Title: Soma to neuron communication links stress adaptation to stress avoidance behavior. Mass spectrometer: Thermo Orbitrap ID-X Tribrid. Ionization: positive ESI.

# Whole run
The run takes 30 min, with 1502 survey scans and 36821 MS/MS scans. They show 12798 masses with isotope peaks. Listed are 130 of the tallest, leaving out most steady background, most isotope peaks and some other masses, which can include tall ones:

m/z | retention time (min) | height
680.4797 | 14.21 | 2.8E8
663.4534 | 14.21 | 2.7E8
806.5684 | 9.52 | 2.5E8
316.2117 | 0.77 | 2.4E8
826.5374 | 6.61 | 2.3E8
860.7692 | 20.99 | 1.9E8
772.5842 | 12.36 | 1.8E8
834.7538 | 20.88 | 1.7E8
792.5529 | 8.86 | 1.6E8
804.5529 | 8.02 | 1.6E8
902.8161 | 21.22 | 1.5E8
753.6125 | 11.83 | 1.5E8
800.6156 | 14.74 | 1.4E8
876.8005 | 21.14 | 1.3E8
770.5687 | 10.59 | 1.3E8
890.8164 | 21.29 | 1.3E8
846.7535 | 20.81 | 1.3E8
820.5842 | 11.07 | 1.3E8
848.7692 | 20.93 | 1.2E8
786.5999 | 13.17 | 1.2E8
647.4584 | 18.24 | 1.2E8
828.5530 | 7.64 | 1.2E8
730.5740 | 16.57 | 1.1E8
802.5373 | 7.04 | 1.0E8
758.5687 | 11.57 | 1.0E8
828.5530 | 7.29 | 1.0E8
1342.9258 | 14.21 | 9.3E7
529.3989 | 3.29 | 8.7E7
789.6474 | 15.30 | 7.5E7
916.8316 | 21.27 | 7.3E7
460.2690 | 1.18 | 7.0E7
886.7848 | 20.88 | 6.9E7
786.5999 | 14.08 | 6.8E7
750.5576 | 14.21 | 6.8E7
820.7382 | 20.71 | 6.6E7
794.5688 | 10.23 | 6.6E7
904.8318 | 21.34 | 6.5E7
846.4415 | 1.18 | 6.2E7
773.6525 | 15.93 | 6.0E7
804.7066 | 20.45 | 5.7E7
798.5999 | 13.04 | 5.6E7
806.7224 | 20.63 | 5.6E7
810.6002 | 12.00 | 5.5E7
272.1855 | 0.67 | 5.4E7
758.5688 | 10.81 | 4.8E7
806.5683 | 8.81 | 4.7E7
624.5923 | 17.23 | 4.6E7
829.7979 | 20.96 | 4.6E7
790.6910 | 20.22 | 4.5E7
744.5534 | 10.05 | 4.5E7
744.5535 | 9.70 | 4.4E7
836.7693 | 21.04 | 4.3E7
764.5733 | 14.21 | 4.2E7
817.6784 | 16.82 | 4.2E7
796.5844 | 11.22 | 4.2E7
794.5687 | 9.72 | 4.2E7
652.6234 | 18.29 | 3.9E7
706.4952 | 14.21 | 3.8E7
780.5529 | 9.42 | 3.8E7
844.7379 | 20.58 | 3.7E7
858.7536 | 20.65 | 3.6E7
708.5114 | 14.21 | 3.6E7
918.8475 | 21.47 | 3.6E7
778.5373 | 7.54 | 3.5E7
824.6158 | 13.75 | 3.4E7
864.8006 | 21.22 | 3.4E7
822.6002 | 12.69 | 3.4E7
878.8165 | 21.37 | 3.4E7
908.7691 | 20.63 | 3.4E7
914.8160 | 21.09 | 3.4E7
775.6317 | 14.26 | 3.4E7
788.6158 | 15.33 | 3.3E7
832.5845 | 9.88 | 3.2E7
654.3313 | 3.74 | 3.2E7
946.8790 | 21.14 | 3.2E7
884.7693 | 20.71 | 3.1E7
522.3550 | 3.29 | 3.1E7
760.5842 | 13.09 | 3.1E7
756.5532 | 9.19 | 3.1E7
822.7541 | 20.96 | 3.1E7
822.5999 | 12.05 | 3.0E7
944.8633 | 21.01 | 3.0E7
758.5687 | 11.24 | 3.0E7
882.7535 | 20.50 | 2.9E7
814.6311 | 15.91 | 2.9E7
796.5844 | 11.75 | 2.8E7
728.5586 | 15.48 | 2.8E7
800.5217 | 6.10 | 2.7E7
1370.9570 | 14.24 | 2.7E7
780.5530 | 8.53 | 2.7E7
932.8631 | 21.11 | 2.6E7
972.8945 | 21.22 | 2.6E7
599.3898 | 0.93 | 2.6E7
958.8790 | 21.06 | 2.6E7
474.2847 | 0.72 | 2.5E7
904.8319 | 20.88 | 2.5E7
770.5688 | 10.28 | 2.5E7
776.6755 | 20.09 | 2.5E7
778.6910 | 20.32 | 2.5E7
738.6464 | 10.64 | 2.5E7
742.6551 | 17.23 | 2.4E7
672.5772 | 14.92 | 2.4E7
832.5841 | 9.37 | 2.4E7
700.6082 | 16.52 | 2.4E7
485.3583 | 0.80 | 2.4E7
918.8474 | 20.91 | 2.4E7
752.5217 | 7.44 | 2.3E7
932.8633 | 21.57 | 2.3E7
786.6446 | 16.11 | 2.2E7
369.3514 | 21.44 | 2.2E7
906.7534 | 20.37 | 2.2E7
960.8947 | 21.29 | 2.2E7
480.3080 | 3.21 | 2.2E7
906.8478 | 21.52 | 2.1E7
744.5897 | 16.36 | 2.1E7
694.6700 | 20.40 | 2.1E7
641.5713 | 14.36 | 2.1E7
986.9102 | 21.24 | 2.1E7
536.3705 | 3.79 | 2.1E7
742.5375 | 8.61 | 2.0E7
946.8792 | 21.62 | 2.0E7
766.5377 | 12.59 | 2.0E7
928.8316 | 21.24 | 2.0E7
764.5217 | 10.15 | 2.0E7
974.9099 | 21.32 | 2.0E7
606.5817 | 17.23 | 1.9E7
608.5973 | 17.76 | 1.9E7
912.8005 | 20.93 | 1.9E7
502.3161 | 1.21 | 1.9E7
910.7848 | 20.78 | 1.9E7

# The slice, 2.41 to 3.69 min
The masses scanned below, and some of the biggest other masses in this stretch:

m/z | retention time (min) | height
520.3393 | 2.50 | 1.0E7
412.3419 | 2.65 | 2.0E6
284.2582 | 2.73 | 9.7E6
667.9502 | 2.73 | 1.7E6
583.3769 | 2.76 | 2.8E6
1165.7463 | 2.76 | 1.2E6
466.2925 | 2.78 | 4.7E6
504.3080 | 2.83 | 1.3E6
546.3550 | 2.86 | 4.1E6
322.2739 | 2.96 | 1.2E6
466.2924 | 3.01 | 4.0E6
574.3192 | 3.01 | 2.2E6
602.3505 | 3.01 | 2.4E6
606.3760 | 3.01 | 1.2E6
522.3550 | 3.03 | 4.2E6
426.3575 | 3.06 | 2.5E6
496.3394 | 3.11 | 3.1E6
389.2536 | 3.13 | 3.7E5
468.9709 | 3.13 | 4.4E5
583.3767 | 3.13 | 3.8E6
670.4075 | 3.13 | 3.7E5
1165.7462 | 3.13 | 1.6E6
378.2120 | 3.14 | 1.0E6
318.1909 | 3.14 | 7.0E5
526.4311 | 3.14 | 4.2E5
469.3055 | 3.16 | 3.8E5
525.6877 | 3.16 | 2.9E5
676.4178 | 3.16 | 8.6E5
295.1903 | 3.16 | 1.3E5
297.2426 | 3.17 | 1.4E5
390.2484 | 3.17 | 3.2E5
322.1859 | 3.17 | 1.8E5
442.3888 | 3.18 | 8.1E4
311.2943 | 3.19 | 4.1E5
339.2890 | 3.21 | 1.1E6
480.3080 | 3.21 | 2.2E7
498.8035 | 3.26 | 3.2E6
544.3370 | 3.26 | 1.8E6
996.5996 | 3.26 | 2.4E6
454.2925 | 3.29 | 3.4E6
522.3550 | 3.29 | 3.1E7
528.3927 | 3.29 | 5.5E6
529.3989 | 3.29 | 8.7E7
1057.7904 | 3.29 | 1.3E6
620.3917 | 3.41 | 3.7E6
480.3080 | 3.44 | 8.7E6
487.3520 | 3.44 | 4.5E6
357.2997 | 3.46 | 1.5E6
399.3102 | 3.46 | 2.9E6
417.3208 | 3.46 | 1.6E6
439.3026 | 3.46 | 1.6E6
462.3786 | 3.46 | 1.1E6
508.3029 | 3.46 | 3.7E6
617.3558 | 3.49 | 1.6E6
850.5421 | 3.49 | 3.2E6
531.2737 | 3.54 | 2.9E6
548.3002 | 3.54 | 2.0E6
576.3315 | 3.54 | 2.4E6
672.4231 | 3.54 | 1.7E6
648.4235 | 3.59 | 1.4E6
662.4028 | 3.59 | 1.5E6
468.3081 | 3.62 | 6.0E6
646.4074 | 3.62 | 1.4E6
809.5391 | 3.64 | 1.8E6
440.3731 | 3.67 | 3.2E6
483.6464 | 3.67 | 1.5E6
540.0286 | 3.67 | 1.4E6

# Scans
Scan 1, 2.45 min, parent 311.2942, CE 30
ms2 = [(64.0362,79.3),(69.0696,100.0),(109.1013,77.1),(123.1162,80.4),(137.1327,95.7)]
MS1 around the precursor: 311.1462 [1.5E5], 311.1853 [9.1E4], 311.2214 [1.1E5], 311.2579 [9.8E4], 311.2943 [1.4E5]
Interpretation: Ion formula C20H39O2+; adduct and structure open.
Possible structures for C20H38O2 [M+H]+ (probability): CC1(C)CC(C2CC(C)(C)CC(C)(C)C2O)C(O)C(C)(C)C1: 6%; CC(CCO)CCC1(C)C(C)CCC2(C)C1CCCC2(C)O: 5%; none of these: 89%
Fragment ions: 69.0696 = C5H9+; 109.1013 = C8H13+; 123.1162 = C9H15+; 137.1327 = C10H17+

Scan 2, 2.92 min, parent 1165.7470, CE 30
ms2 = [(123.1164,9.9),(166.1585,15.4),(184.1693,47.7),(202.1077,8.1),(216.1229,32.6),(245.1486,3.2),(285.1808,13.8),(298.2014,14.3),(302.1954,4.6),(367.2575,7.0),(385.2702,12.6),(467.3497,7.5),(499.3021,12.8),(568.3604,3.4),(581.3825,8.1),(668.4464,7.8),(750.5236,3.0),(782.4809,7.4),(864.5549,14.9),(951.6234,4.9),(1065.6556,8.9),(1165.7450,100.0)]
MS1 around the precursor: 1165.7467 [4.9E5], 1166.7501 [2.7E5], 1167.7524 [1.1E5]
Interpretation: Low-mass fragments fit 166.1585 C11H20N+, 123.1164 C9H15+.

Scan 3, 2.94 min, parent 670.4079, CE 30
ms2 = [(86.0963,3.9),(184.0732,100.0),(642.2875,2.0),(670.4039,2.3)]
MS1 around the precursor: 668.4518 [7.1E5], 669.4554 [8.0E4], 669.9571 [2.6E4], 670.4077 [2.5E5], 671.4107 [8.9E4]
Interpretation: Ion formula probably C35H61NO9P+. This scan alone may not settle the call.
Fragment ions: 184.0732 = C5H15NO4P+; 670.4039 = C35H61NO9P+ precursor

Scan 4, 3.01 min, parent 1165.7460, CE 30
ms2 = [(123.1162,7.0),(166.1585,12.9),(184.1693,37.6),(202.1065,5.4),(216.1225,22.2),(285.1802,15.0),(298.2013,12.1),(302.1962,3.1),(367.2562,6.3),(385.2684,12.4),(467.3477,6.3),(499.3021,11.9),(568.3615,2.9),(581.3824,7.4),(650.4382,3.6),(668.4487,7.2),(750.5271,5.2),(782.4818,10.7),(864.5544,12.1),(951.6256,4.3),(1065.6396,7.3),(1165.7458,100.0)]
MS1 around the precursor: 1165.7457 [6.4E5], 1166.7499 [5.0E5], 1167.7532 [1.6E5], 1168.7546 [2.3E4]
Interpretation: Low-mass fragments fit 166.1585 C11H20N+, 123.1162 C9H15+.

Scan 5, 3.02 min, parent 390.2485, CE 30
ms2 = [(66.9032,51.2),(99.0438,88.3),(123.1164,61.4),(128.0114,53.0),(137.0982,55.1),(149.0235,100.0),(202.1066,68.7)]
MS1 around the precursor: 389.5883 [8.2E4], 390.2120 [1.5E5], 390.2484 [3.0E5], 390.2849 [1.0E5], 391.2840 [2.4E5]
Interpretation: Ion formula probably C19H36NO7+. This scan alone may not settle the call. The spectrum may be mixed.
Fragment ions: 99.0438 = C5H7O2+; 123.1164 = C9H15+; 149.0235 = C8H5O3+; 202.1066 = C9H16NO4+

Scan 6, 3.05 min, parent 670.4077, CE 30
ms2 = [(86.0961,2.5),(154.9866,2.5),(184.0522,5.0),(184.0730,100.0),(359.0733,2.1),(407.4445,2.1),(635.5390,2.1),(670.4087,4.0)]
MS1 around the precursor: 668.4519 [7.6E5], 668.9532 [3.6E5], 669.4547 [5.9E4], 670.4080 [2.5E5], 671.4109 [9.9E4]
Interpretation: Ion formula probably C35H61NO9P+. Class: Glycerophospholipids.
Fragment ions: 184.0730 = C5H15NO4P+; 670.4087 = C35H61NO9P+ precursor

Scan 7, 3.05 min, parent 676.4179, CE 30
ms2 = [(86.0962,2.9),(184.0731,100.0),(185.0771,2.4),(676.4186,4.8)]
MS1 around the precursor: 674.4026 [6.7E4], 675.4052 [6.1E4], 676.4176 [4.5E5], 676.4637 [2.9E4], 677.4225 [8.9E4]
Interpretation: Probably PC 26:3;O2, C34H62NO10P, as [M+H]+.
Fragment ions: 184.0731 = C5H15NO4P+; 676.4186 = C34H63NO10P+ precursor

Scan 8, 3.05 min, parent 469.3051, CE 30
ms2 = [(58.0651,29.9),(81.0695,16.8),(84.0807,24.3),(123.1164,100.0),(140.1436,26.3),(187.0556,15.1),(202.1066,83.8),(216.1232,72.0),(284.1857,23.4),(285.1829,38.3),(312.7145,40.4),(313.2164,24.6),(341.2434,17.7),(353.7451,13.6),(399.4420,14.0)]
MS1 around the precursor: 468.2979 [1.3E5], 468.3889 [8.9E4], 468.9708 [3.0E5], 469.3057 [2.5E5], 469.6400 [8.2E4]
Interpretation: Low-mass fragments fit 123.1164 C9H15+, 84.0807 C5H10N+, 81.0695 C6H9+, 58.0651 C3H8N+. The spectrum may be mixed.

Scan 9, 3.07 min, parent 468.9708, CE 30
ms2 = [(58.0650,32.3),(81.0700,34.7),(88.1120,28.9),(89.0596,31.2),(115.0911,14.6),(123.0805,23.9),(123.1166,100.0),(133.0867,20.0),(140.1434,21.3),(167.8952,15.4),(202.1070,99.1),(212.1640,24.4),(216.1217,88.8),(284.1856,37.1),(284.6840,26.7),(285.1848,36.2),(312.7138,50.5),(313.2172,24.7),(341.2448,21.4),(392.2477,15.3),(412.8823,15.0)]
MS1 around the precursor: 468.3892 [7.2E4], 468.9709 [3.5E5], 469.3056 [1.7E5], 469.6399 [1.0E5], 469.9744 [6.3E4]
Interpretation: Low-mass fragments fit 140.1434 C9H18N+, 123.1166 C9H15+, 123.0805 C8H11O+, 89.0596 C4H9O2+, 88.1120 C5H14N+, 81.0700 C6H9+, 58.0650 C3H8N+. The spectrum may be mixed.

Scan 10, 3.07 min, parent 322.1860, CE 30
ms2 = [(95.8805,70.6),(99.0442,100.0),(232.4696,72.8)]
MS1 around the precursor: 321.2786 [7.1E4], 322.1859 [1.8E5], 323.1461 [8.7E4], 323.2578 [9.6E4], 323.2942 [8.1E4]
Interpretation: Ion formula probably C14H28NO7+. This ion alone may not settle the call. Much of the strong signal is not assigned to this ion.

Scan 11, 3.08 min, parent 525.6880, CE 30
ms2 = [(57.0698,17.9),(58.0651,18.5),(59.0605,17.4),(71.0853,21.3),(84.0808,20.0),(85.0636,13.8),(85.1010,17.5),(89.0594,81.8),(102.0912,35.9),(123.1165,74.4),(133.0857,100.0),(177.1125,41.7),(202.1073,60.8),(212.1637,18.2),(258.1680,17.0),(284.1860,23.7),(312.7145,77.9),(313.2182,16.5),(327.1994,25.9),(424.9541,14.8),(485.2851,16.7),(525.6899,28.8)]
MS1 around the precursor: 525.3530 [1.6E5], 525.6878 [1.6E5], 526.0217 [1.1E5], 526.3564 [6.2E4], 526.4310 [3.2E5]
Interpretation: Low-mass fragments fit 133.0857 C6H13O3+, 123.1165 C9H15+, 102.0912 C5H12NO+, 89.0594 C4H9O2+, 85.1010 C6H13+, 84.0808 C5H10N+, 71.0853 C5H11+, 59.0605 C2H7N2+, 58.0651 C3H8N+, 57.0698 C4H9+. The spectrum may be mixed.

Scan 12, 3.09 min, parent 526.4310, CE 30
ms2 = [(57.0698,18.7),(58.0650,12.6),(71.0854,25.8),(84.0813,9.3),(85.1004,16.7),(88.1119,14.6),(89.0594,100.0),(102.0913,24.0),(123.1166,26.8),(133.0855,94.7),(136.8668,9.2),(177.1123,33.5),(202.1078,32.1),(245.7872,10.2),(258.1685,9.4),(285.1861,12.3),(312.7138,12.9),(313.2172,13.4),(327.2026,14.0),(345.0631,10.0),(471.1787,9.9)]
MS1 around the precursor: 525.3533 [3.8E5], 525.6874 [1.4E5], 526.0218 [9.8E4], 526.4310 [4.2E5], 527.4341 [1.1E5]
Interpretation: Ion formula probably C27H60NO8+. The spectrum may be mixed.
Fragment ions: 57.0698 = C4H9+; 71.0854 = C5H11+; 85.1004 = C6H13+; 123.1166 = C9H15+; 202.1078 = C9H16NO4+; 258.1685 = C13H24NO4+

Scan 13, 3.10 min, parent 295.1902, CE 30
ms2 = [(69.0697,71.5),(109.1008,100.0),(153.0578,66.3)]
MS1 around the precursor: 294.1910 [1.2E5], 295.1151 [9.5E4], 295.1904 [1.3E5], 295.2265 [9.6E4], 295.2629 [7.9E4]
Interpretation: Ion formula C17H27O4+; adduct and structure open.
Fragment ions: 69.0697 = C5H9+; 109.1008 = C8H13+

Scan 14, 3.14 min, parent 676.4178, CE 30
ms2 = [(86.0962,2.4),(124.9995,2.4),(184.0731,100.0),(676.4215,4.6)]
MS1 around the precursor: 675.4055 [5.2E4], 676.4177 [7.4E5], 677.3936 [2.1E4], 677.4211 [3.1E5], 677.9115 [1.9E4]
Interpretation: Probably PC 26:3;O2, C34H62NO10P, as [M+H]+.
Fragment ions: 184.0731 = C5H15NO4P+; 676.4215 = C34H63NO10P+ precursor

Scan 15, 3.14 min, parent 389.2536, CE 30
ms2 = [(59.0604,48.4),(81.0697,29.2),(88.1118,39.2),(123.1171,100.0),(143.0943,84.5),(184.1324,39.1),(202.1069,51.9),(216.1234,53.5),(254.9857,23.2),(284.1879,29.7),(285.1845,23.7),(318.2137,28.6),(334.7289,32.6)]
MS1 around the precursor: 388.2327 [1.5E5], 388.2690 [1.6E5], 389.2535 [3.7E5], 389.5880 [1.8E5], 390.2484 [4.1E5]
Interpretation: Ion formula probably C20H37O7+. This ion alone may not settle the call. Much of the strong signal is not assigned to this ion. The spectrum may be mixed.

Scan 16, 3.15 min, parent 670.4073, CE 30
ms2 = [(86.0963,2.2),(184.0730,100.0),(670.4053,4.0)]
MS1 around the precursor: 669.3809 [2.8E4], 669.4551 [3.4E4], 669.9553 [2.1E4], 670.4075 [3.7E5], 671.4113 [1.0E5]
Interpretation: Ion formula probably C35H61NO9P+.
Fragment ions: 184.0730 = C5H15NO4P+; 670.4053 = C35H61NO9P+ precursor

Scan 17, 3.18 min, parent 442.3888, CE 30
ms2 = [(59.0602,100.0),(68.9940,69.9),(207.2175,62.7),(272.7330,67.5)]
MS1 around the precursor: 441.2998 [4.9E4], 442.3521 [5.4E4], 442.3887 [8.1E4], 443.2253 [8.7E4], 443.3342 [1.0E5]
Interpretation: Ion formula C26H52NO4+; adduct and structure open. This scan alone may not settle the call. Much of the strong signal is not assigned to this ion. The spectrum may be mixed.

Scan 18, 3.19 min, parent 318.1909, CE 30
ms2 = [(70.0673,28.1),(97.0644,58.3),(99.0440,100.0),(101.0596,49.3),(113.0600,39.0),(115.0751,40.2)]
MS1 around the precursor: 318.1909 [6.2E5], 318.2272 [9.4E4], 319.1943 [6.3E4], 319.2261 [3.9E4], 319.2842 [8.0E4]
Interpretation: C15H28NO6+; most likely C15H24O6 as [M+NH4]+. No structure assigned.
Fragment ions: 97.0644 = C6H9O+; 99.0440 = C5H7O2+; 101.0596 = C5H9O2+; 113.0600 = C6H9O2+; 115.0751 = C6H11O2+

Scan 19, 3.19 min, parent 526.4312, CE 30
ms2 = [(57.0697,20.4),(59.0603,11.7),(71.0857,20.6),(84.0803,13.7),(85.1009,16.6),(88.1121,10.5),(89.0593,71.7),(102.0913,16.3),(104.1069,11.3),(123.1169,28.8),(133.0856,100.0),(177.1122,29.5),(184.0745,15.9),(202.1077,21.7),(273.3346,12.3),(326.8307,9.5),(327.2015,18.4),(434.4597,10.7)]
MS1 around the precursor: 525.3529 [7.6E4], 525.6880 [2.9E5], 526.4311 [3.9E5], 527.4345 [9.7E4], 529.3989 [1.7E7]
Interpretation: Ion formula probably C27H60NO8+. The spectrum may be mixed.
Fragment ions: 57.0697 = C4H9+; 71.0857 = C5H11+; 85.1009 = C6H13+; 123.1169 = C9H15+; 202.1077 = C9H16NO4+; 327.2015 = C14H31O8+

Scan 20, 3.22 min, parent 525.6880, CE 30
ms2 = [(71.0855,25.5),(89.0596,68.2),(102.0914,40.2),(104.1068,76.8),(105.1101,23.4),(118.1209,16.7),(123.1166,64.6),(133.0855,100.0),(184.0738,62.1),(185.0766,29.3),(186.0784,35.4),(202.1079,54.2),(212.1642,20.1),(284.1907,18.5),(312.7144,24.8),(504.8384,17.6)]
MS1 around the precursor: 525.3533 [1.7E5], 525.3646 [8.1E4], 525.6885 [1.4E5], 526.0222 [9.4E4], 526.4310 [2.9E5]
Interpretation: Low-mass fragments fit 133.0855 C6H13O3+, 123.1166 C9H15+, 104.1068 C5H14NO+, 102.0914 C5H12NO+, 89.0596 C4H9O2+, 71.0855 C5H11+. The spectrum may be mixed.

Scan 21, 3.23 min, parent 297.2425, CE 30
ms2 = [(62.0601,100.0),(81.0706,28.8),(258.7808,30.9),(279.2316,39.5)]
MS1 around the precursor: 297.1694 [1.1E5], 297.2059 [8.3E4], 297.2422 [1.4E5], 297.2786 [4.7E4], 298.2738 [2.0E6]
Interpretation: Ion formula probably C18H33O3+. This scan alone may not settle the call. Much of the strong signal is not assigned to this ion. The spectrum may be mixed.

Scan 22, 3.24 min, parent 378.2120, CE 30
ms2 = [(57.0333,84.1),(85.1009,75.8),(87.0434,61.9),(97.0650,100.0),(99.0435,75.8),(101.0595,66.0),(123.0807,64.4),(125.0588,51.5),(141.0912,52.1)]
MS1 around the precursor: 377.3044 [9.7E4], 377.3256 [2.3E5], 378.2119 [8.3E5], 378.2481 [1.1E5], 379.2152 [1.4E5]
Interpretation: Ion formula probably C17H32NO8+.
Fragment ions: 57.0333 = C3H5O+; 85.1009 = C6H13+; 87.0434 = C4H7O2+; 97.0650 = C6H9O+; 99.0435 = C5H7O2+; 101.0595 = C5H9O2+; 123.0807 = C8H11O+; 125.0588 = C7H9O2+; 141.0912 = C8H13O2+

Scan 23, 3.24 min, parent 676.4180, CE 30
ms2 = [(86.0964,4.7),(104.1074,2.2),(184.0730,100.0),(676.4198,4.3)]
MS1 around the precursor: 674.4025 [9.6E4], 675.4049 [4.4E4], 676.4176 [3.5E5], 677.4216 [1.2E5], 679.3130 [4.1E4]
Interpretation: Probably PC 26:3;O2, C34H62NO10P, as [M+H]+.
Fragment ions: 86.0964 = C5H12N+; 184.0730 = C5H15NO4P+; 676.4198 = C34H63NO10P+ precursor

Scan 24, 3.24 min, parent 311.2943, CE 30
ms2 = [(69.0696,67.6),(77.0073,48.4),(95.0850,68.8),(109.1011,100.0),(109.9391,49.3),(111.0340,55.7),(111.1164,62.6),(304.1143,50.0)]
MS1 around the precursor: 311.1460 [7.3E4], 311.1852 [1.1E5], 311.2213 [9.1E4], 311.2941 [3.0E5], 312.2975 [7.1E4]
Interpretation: Ion formula C20H39O2+; adduct and structure open.
Possible structures for C20H38O2 [M+H]+ (probability): 2-[(9Z,12Z)-octadeca-9,12-dienoxy]ethanol, CCCCCC=CCC=CCCCCCCCCOCCO: 12%; 5-hydroxy-4,6,8,10,12-pentamethylpentadec-6-en-3-one, CCCC(C)CC(C)CC(C)C=C(C)C(O)C(C)C(=O)CC: 8%; 3-hydroxy-4,6,8,10,12-pentamethylpentadec-6-en-5-one, CCCC(C)CC(C)CC(C)C=C(C)C(=O)C(C)C(O)CC: 7%; none of these: 73%
Fragment ions: 69.0696 = C5H9+; 95.0850 = C7H11+; 109.1011 = C8H13+; 111.1164 = C8H15+

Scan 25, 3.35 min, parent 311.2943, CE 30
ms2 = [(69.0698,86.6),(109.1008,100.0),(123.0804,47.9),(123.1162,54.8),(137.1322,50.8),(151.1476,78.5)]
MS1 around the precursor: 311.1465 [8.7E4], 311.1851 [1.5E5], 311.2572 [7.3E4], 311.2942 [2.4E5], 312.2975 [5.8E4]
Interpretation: Ion formula C20H39O2+; adduct and structure open.
Fragment ions: 69.0698 = C5H9+; 109.1008 = C8H13+; 123.0804 = C8H11O+; 123.1162 = C9H15+; 137.1322 = C10H17+; 151.1476 = C11H19+

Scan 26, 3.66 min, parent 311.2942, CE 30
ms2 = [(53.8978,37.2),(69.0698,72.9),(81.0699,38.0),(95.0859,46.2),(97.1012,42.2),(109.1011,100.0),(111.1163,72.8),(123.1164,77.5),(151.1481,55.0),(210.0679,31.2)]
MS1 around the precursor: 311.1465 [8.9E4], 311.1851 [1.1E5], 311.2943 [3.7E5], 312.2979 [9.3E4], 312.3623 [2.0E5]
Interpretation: Ion formula C20H39O2+; adduct and structure open.
Fragment ions: 69.0698 = C5H9+; 81.0699 = C6H9+; 95.0859 = C7H11+; 97.1012 = C7H13+; 109.1011 = C8H13+; 111.1163 = C8H15+; 123.1164 = C9H15+; 151.1481 = C11H19+

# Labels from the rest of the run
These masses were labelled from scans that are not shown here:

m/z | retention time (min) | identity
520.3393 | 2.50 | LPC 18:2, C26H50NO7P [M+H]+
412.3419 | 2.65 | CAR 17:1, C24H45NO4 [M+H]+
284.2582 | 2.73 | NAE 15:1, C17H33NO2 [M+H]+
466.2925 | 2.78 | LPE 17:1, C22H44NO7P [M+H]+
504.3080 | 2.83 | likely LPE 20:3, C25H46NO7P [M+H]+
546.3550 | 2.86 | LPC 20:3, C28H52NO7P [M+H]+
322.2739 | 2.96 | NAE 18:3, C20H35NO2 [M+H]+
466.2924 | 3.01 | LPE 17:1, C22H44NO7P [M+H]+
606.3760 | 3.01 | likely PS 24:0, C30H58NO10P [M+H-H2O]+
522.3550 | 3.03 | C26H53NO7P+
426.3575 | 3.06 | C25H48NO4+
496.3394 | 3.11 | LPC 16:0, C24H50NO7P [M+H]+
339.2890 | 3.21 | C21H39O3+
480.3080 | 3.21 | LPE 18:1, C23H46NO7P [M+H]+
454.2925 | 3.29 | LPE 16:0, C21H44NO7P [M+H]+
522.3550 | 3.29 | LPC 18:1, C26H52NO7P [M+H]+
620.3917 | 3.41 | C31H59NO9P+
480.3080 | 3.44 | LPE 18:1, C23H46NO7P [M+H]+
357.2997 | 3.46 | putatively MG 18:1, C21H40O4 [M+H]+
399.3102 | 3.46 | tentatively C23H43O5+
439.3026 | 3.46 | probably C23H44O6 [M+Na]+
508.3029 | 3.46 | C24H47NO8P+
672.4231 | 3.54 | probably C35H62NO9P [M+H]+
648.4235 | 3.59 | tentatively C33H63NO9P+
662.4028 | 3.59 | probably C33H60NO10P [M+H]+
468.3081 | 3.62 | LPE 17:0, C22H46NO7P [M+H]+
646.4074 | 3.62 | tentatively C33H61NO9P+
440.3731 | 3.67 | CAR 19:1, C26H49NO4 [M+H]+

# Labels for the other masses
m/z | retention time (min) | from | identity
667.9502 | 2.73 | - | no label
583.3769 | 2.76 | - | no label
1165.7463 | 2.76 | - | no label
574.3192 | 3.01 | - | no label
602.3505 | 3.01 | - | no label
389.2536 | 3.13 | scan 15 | tentatively C20H37O7+ (the spectrum may be mixed)
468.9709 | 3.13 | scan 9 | no label
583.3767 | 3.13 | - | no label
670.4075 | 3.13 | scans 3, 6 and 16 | tentatively C35H61NO9P+
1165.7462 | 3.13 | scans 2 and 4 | no label
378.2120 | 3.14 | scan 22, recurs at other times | tentatively C17H32NO8+ (perhaps background, or a peak's tail)
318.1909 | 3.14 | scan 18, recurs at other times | probably C15H24O6 [M+NH4]+ (perhaps background, or a peak's tail)
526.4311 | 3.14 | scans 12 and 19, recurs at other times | tentatively C27H60NO8+ (the spectrum may be mixed) (perhaps background, or a peak's tail)
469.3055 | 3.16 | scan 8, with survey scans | probably an isotope peak of 468.9709
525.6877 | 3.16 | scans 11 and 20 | no label
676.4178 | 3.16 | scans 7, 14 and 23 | likely PC 26:3;O2, C34H62NO10P [M+H]+
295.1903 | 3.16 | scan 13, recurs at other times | C17H27O4+ (perhaps background, or a peak's tail)
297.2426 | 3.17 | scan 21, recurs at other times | tentatively C18H33O3+ (the spectrum may be mixed) (perhaps background, or a peak's tail)
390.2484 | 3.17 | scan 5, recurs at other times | tentatively C19H36NO7+ (the spectrum may be mixed) (perhaps background, or a peak's tail)
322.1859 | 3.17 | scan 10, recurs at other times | tentatively C14H28NO7+ (the spectrum may be mixed) (perhaps background, or a peak's tail)
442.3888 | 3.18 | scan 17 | probably C26H52NO4+ (the spectrum may be mixed)
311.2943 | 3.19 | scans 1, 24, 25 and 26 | C20H39O2+
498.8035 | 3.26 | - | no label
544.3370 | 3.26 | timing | probably [M+Na]+ of the molecule that gives 522.3550 (LPC 18:1)
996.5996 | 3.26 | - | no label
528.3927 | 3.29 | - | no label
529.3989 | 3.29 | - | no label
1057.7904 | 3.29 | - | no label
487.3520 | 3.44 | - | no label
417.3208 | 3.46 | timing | probably [M+H]+ of the molecule that gives 439.3026 (C23H44O6)
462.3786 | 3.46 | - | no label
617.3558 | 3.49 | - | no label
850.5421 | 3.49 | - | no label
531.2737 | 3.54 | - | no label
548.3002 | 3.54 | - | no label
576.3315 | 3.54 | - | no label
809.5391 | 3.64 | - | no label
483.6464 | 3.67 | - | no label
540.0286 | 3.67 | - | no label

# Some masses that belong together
- At 3.29 min, 2 masses probably come from one molecule, LPC 18:1 (C26H52NO7P): 522.3550 [M+H]+ and 544.3370 [M+Na]+.
- At 3.46 min, 2 masses probably come from one molecule, C23H44O6: 439.3026 [M+Na]+ and 417.3208 [M+H]+.